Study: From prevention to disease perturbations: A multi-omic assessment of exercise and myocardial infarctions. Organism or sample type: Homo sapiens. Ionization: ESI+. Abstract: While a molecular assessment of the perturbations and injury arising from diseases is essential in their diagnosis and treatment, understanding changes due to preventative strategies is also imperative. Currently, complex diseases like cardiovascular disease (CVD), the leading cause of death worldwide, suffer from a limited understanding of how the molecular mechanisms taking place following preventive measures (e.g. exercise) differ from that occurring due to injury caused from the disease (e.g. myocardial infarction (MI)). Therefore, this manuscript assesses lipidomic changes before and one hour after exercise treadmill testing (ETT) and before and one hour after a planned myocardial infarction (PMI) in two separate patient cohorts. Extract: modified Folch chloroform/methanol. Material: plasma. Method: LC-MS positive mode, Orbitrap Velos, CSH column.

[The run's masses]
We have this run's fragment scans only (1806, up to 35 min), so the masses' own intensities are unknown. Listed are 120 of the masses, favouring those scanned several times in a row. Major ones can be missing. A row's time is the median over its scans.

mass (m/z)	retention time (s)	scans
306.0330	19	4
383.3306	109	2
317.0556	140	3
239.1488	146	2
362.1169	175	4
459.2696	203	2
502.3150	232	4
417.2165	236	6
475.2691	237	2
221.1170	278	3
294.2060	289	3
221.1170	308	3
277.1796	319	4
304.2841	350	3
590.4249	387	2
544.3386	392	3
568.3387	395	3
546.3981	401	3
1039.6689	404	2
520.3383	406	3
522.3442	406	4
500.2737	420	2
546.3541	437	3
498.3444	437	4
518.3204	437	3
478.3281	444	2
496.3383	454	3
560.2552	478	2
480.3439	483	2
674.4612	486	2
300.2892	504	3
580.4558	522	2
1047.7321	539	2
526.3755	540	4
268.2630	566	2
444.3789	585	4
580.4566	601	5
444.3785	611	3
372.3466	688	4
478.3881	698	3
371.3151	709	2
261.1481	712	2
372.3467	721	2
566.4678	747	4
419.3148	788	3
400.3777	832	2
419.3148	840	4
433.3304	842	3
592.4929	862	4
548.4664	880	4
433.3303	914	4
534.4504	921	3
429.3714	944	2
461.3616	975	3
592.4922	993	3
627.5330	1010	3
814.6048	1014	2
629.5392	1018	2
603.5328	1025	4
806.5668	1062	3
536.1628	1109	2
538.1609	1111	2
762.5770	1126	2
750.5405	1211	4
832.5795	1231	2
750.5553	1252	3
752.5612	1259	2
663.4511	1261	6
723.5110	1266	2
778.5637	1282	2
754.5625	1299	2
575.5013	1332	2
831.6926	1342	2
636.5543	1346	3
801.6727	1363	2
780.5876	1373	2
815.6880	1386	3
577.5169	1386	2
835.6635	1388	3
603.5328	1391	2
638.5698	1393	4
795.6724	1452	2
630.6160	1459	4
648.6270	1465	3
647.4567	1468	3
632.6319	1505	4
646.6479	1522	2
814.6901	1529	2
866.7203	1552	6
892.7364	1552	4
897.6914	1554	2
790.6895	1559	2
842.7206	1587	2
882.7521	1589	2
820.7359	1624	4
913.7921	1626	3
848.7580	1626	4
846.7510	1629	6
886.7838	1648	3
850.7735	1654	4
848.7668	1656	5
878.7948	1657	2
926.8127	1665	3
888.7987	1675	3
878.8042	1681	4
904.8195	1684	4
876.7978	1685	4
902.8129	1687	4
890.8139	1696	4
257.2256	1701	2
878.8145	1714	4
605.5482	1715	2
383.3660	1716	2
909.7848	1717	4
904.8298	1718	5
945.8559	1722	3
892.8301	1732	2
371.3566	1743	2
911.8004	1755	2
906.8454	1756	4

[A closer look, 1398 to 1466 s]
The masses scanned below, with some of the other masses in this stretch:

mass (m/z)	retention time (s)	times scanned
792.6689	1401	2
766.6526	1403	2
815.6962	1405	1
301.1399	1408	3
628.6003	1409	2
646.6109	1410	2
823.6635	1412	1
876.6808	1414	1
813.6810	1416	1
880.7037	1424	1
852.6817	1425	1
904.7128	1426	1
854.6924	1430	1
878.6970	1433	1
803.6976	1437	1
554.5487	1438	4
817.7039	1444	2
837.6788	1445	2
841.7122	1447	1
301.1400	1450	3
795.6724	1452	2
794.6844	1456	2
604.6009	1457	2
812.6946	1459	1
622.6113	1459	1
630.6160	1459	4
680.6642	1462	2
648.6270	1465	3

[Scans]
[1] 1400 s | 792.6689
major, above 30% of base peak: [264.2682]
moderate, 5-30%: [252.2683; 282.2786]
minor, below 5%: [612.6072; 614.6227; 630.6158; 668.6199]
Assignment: Likely the lipid HexCer 42:2;O2 (C48H91NO8, [M+H-H2O]+). (p = 0.82).
Annotated peaks:
  614.6227 C42H80NO+
  282.2786 C18H36NO+
  264.2682 C18H34N+
  252.2683 C17H34N+

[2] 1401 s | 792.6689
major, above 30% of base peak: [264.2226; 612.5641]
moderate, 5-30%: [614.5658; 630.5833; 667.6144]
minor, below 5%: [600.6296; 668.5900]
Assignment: Likely the lipid HexCer 42:2;O2 (C48H91NO8, [M+H-H2O]+). This scan alone may not settle the call. (p = 0.76).
Annotated peaks:
  630.5833 C41H76NO3+
  612.5641 C45H72+•

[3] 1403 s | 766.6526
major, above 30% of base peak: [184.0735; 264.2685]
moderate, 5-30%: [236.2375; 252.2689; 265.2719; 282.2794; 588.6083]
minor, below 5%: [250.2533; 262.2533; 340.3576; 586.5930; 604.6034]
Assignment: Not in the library, but it fragments like HexCer 40:2;O2 offset by -15.9949 = -O. So [M+H]+ of C46H87NO7. The scaffold is a hypothesis.
Annotated peaks:
  604.6034 C40H78NO2+
  588.6083 C40H78NO+
  586.5930 C40H76NO+
  340.3576 C22H46NO+
  282.2794 C18H36NO+
  264.2685 C18H34N+
  252.2689 C17H34N+
  250.2533 C17H32N+
  236.2375 C16H30N+

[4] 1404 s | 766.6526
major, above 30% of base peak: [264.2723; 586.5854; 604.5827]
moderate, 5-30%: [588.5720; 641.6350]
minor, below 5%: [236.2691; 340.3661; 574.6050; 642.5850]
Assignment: Composition C46H88NO7+; not identified further. This scan alone may not settle the call.

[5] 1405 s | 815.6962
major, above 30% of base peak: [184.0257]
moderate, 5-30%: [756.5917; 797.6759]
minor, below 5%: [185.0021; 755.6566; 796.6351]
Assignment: Best ion formula, uncertain: C47H96N2O6P+. This scan alone may not settle the call.

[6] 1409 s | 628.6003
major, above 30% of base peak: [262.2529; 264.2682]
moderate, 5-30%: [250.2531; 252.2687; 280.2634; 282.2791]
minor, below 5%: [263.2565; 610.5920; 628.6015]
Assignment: Cer 42:3;O2, C42H79NO3, [M+H-H2O]+; ceramide by its class-specific fragments. Sum composition; the individual chains are not resolved.
Annotated peaks:
  628.6015 C42H78NO2+ precursor
  282.2791 C18H36NO+
  280.2634 C18H34NO+
  264.2682 C18H34N+
  262.2529 C18H32N+
  252.2687 C17H34N+
  250.2531 C17H32N+

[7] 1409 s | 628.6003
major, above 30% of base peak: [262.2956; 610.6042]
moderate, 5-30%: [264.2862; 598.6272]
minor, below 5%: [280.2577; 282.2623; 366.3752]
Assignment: Composition C42H78NO2+; not identified further. This scan alone may not settle the call. Some main peaks are unassigned, so the spectrum may be mixed.

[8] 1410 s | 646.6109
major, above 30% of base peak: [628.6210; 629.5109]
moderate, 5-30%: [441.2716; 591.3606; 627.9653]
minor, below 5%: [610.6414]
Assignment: Appears at about the same time as scan 6, and together they fit one molecule, C42H79NO3, as [M+H-H2O]+ there and [M+H]+ here. So this ion is probably C42H80NO3+.

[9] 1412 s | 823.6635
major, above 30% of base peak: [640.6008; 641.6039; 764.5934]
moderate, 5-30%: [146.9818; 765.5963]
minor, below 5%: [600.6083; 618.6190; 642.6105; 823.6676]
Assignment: Likely formula C46H93N2O6P ([M+Na]+, ion C46H93N2NaO6P+). (p = 0.98).
Annotated peaks:
  823.6676 C46H93N2NaO6P+ precursor
  764.5934 C43H84NNaO6P+ loss of C3H9N
  146.9818 C2H5NaO4P+

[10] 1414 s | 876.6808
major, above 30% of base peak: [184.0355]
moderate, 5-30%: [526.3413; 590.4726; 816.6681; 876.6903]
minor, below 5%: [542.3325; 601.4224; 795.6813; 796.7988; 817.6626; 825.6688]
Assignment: Best ion formula, uncertain: C52H95NO7P+. This scan alone may not settle the call.

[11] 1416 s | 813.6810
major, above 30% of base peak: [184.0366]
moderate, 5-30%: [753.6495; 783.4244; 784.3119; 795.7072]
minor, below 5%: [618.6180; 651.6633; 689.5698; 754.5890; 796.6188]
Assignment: Likely formula C47H93N2O6P ([M+H]+, ion C47H94N2O6P+). (p = 0.79).
Annotated peaks:
  753.6495 C46H90O5P+ loss of CH4N2O
  184.0366 C4H11NO5P+

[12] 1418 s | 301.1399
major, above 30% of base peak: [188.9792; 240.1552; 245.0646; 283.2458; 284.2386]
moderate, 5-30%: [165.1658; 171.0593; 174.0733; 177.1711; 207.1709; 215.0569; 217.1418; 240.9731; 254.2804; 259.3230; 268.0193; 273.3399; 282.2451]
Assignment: Best ion formula, uncertain: C16H22NaO4+. This scan alone may not settle the call.

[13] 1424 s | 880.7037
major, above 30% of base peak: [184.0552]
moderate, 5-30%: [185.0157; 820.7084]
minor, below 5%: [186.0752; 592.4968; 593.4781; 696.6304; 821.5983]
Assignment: Best ion formula, uncertain: C52H97NO7P+. The selected precursor is its M+2 isotope peak.

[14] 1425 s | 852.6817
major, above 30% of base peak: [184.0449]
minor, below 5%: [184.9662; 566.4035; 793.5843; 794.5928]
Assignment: Best ion formula, uncertain: C50H95NO7P+. This scan alone may not settle the call.

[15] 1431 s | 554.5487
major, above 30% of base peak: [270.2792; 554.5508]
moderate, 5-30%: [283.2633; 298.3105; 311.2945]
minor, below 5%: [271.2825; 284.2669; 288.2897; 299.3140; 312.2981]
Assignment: Best ion formula, uncertain: C35H72NO3+. This scan alone may not settle the call. (p = 0.80).
Annotated peaks:
  554.5508 C35H72NO3+ precursor
  311.2945 C20H39O2+
  298.3105 C19H40NO+
  288.2897 C17H38NO2+
  283.2633 C18H35O2+
  270.2792 C17H36NO+

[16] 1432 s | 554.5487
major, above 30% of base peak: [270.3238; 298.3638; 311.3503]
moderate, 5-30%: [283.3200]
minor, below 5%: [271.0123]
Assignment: Best ion formula, uncertain: C35H72NO3+. This scan alone may not settle the call.

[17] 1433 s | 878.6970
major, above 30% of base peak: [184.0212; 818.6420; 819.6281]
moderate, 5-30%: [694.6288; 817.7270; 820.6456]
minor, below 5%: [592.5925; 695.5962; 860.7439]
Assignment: Likely formula C52H96NO7P ([M+H]+, ion C52H97NO7P+). This scan alone may not settle the call. (p = 0.75).
Annotated peaks:
  819.6281 C49H88O7P+ loss of C3H9N
  818.6420 C49H89NO6P+ loss of C3H8O
  694.6288 C50H80N+

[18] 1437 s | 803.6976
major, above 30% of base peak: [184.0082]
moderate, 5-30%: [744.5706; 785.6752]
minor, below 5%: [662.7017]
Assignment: Composition C46H96N2O6P+; not identified further. This scan alone may not settle the call.

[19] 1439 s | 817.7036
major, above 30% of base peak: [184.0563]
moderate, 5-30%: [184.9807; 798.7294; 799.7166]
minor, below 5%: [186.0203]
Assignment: Best ion formula, uncertain: C47H96N2O6P+. The selected precursor is its M+2 isotope peak.

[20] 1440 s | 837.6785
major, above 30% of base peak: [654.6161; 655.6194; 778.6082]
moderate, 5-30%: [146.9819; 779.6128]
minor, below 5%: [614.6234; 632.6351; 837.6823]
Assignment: Likely formula C47H95N2O6P ([M+Na]+, ion C47H95N2NaO6P+). (p = 0.99). Likely class: Sphingolipids.
Annotated peaks:
  837.6823 C47H95N2NaO6P+ precursor
  778.6082 C44H86NNaO6P+ loss of C3H9N
  146.9819 C2H5NaO4P+

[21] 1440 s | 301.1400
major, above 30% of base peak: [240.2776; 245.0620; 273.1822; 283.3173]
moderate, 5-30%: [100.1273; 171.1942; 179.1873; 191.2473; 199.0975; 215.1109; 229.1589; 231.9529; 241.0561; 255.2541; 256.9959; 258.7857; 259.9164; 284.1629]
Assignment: Best ion formula, uncertain: C16H22NaO4+. This scan alone may not settle the call.

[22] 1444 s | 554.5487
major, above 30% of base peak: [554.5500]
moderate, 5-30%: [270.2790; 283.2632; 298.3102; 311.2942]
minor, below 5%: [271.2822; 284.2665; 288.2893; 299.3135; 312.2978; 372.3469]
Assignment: Best ion formula, uncertain: C35H72NO3+. This scan alone may not settle the call. (p = 0.88).
Annotated peaks:
  554.5500 C35H72NO3+ precursor
  311.2942 C20H39O2+
  298.3102 C19H40NO+
  283.2632 C18H35O2+
  270.2790 C17H36NO+

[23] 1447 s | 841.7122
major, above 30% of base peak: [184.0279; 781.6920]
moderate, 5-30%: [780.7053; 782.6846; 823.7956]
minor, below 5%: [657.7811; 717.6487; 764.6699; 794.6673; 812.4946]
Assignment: Likely the lipid SM 44:2;O2 (C49H97N2O6P, [M+H]+). This scan alone may not settle the call. (p = 0.73).
Annotated peaks:
  781.6920 C47H94N2O4P+ loss of C2H4O2
  184.0279 C8H9O3P+•

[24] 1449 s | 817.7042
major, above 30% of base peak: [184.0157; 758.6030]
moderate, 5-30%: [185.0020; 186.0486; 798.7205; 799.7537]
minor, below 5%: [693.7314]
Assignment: Best ion formula, uncertain: C55H93O4+.

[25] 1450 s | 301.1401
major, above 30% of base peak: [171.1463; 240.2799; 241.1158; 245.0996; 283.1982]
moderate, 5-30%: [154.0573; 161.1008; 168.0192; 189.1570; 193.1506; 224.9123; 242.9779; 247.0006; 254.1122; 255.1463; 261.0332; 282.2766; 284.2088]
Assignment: Best ion formula, uncertain: C16H22NaO4+. This scan alone may not settle the call.

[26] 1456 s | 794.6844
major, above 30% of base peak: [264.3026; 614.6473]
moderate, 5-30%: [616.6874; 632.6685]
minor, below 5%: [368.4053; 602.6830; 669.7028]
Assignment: Composition C48H92NO7+; not identified further. This scan alone may not settle the call.

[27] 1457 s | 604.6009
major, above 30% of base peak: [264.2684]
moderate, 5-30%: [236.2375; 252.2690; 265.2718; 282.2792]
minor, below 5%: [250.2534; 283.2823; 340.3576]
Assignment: Fragments are those of a ceramide. Mass fits Cer 18:1;O2/22:0, C40H79NO3, as [M+H-H2O]+. Double-bond positions are not determined.
Annotated peaks:
  282.2792 C18H36NO+
  264.2684 C18H34N+
  252.2690 C17H34N+
  250.2534 C17H32N+
  236.2375 C16H30N+

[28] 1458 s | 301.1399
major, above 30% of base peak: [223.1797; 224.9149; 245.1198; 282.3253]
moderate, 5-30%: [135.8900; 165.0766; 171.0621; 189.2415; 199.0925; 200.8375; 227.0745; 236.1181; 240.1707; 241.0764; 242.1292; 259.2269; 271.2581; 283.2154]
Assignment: Best ion formula, uncertain: C16H22NaO4+.

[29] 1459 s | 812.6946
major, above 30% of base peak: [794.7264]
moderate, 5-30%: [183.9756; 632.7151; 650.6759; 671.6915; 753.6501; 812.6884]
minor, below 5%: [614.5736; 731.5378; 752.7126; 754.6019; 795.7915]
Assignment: Best ion formula, uncertain: C48H94NO8+. Some main peaks are unassigned, so the spectrum may be mixed.

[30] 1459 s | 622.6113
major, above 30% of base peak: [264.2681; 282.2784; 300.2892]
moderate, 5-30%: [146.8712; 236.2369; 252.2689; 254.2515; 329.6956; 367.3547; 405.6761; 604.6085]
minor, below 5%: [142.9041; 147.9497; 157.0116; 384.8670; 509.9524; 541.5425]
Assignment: Comes out with scan 27, and together they fit one molecule, C40H79NO3, as [M+H-H2O]+ there and [M+H]+ here. [M+H]+ of Cer 18:1;O2/22:0, C40H79NO3 (rule-based lipid annotation). Double-bond positions are not determined.
Annotated peaks:
  300.2892 C18H38NO2+
  282.2784 C18H36NO+
  264.2681 C18H34N+
  252.2689 C17H34N+
  236.2369 C16H30N+

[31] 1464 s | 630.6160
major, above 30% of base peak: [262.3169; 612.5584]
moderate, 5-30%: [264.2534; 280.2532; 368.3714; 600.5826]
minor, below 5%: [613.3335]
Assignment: Composition C42H80NO2+; not identified further. This scan alone may not settle the call. Some main peaks are unassigned, so the spectrum may be mixed.

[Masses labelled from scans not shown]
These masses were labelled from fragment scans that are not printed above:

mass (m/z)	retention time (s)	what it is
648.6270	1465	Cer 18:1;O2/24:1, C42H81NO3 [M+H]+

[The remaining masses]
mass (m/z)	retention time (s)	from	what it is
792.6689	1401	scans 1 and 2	likely HexCer 42:2;O2, C48H91NO8 [M+H-H2O]+
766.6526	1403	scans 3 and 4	probably C46H87NO7 [M+H]+
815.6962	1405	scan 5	tentatively C47H96N2O6P+
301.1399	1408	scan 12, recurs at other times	tentatively C16H22NaO4+ (perhaps background, or a peak's tail)
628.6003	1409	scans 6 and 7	Cer 42:3;O2, C42H79NO3 [M+H-H2O]+
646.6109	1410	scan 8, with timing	probably [M+H]+ of the molecule that gives 628.6003 (Cer 42:3;O2)
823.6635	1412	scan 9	probably C46H93N2O6P [M+Na]+
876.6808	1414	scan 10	tentatively C52H95NO7P+
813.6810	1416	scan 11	probably C47H93N2O6P [M+H]+
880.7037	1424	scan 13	perhaps an isotope peak of C52H97NO7P+
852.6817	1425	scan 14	tentatively C50H95NO7P+
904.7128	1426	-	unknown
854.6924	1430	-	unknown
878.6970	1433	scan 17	probably C52H96NO7P [M+H]+
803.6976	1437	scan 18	probably C46H96N2O6P+
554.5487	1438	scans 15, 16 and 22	tentatively C35H72NO3+
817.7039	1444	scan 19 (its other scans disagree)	perhaps an isotope peak of C47H96N2O6P+
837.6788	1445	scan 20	probably C47H95N2O6P [M+Na]+
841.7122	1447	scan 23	likely SM 44:2;O2, C49H97N2O6P [M+H]+
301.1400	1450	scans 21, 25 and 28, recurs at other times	tentatively C16H22NaO4+ (perhaps background, or a peak's tail)
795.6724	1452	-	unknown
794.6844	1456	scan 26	probably C48H92NO7+
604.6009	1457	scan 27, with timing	probably [M+H-H2O]+ of the molecule that gives 622.6113 (Cer 18:1;O2/22:0)
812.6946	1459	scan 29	tentatively C48H94NO8+ (the spectrum may be mixed)
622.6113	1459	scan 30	Cer 18:1;O2/22:0, C40H79NO3 [M+H]+
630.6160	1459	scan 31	probably C42H80NO2+ (the spectrum may be mixed)
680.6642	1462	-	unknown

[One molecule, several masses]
- At 1409 s, 2 masses probably come from one molecule, Cer 42:3;O2 (C42H79NO3): 628.6003 [M+H-H2O]+ and 646.6109 [M+H]+.
- At 1459 s, 2 masses probably come from one molecule, Cer 18:1;O2/22:0 (C40H79NO3): 622.6113 [M+H]+ and 604.6009 [M+H-H2O]+.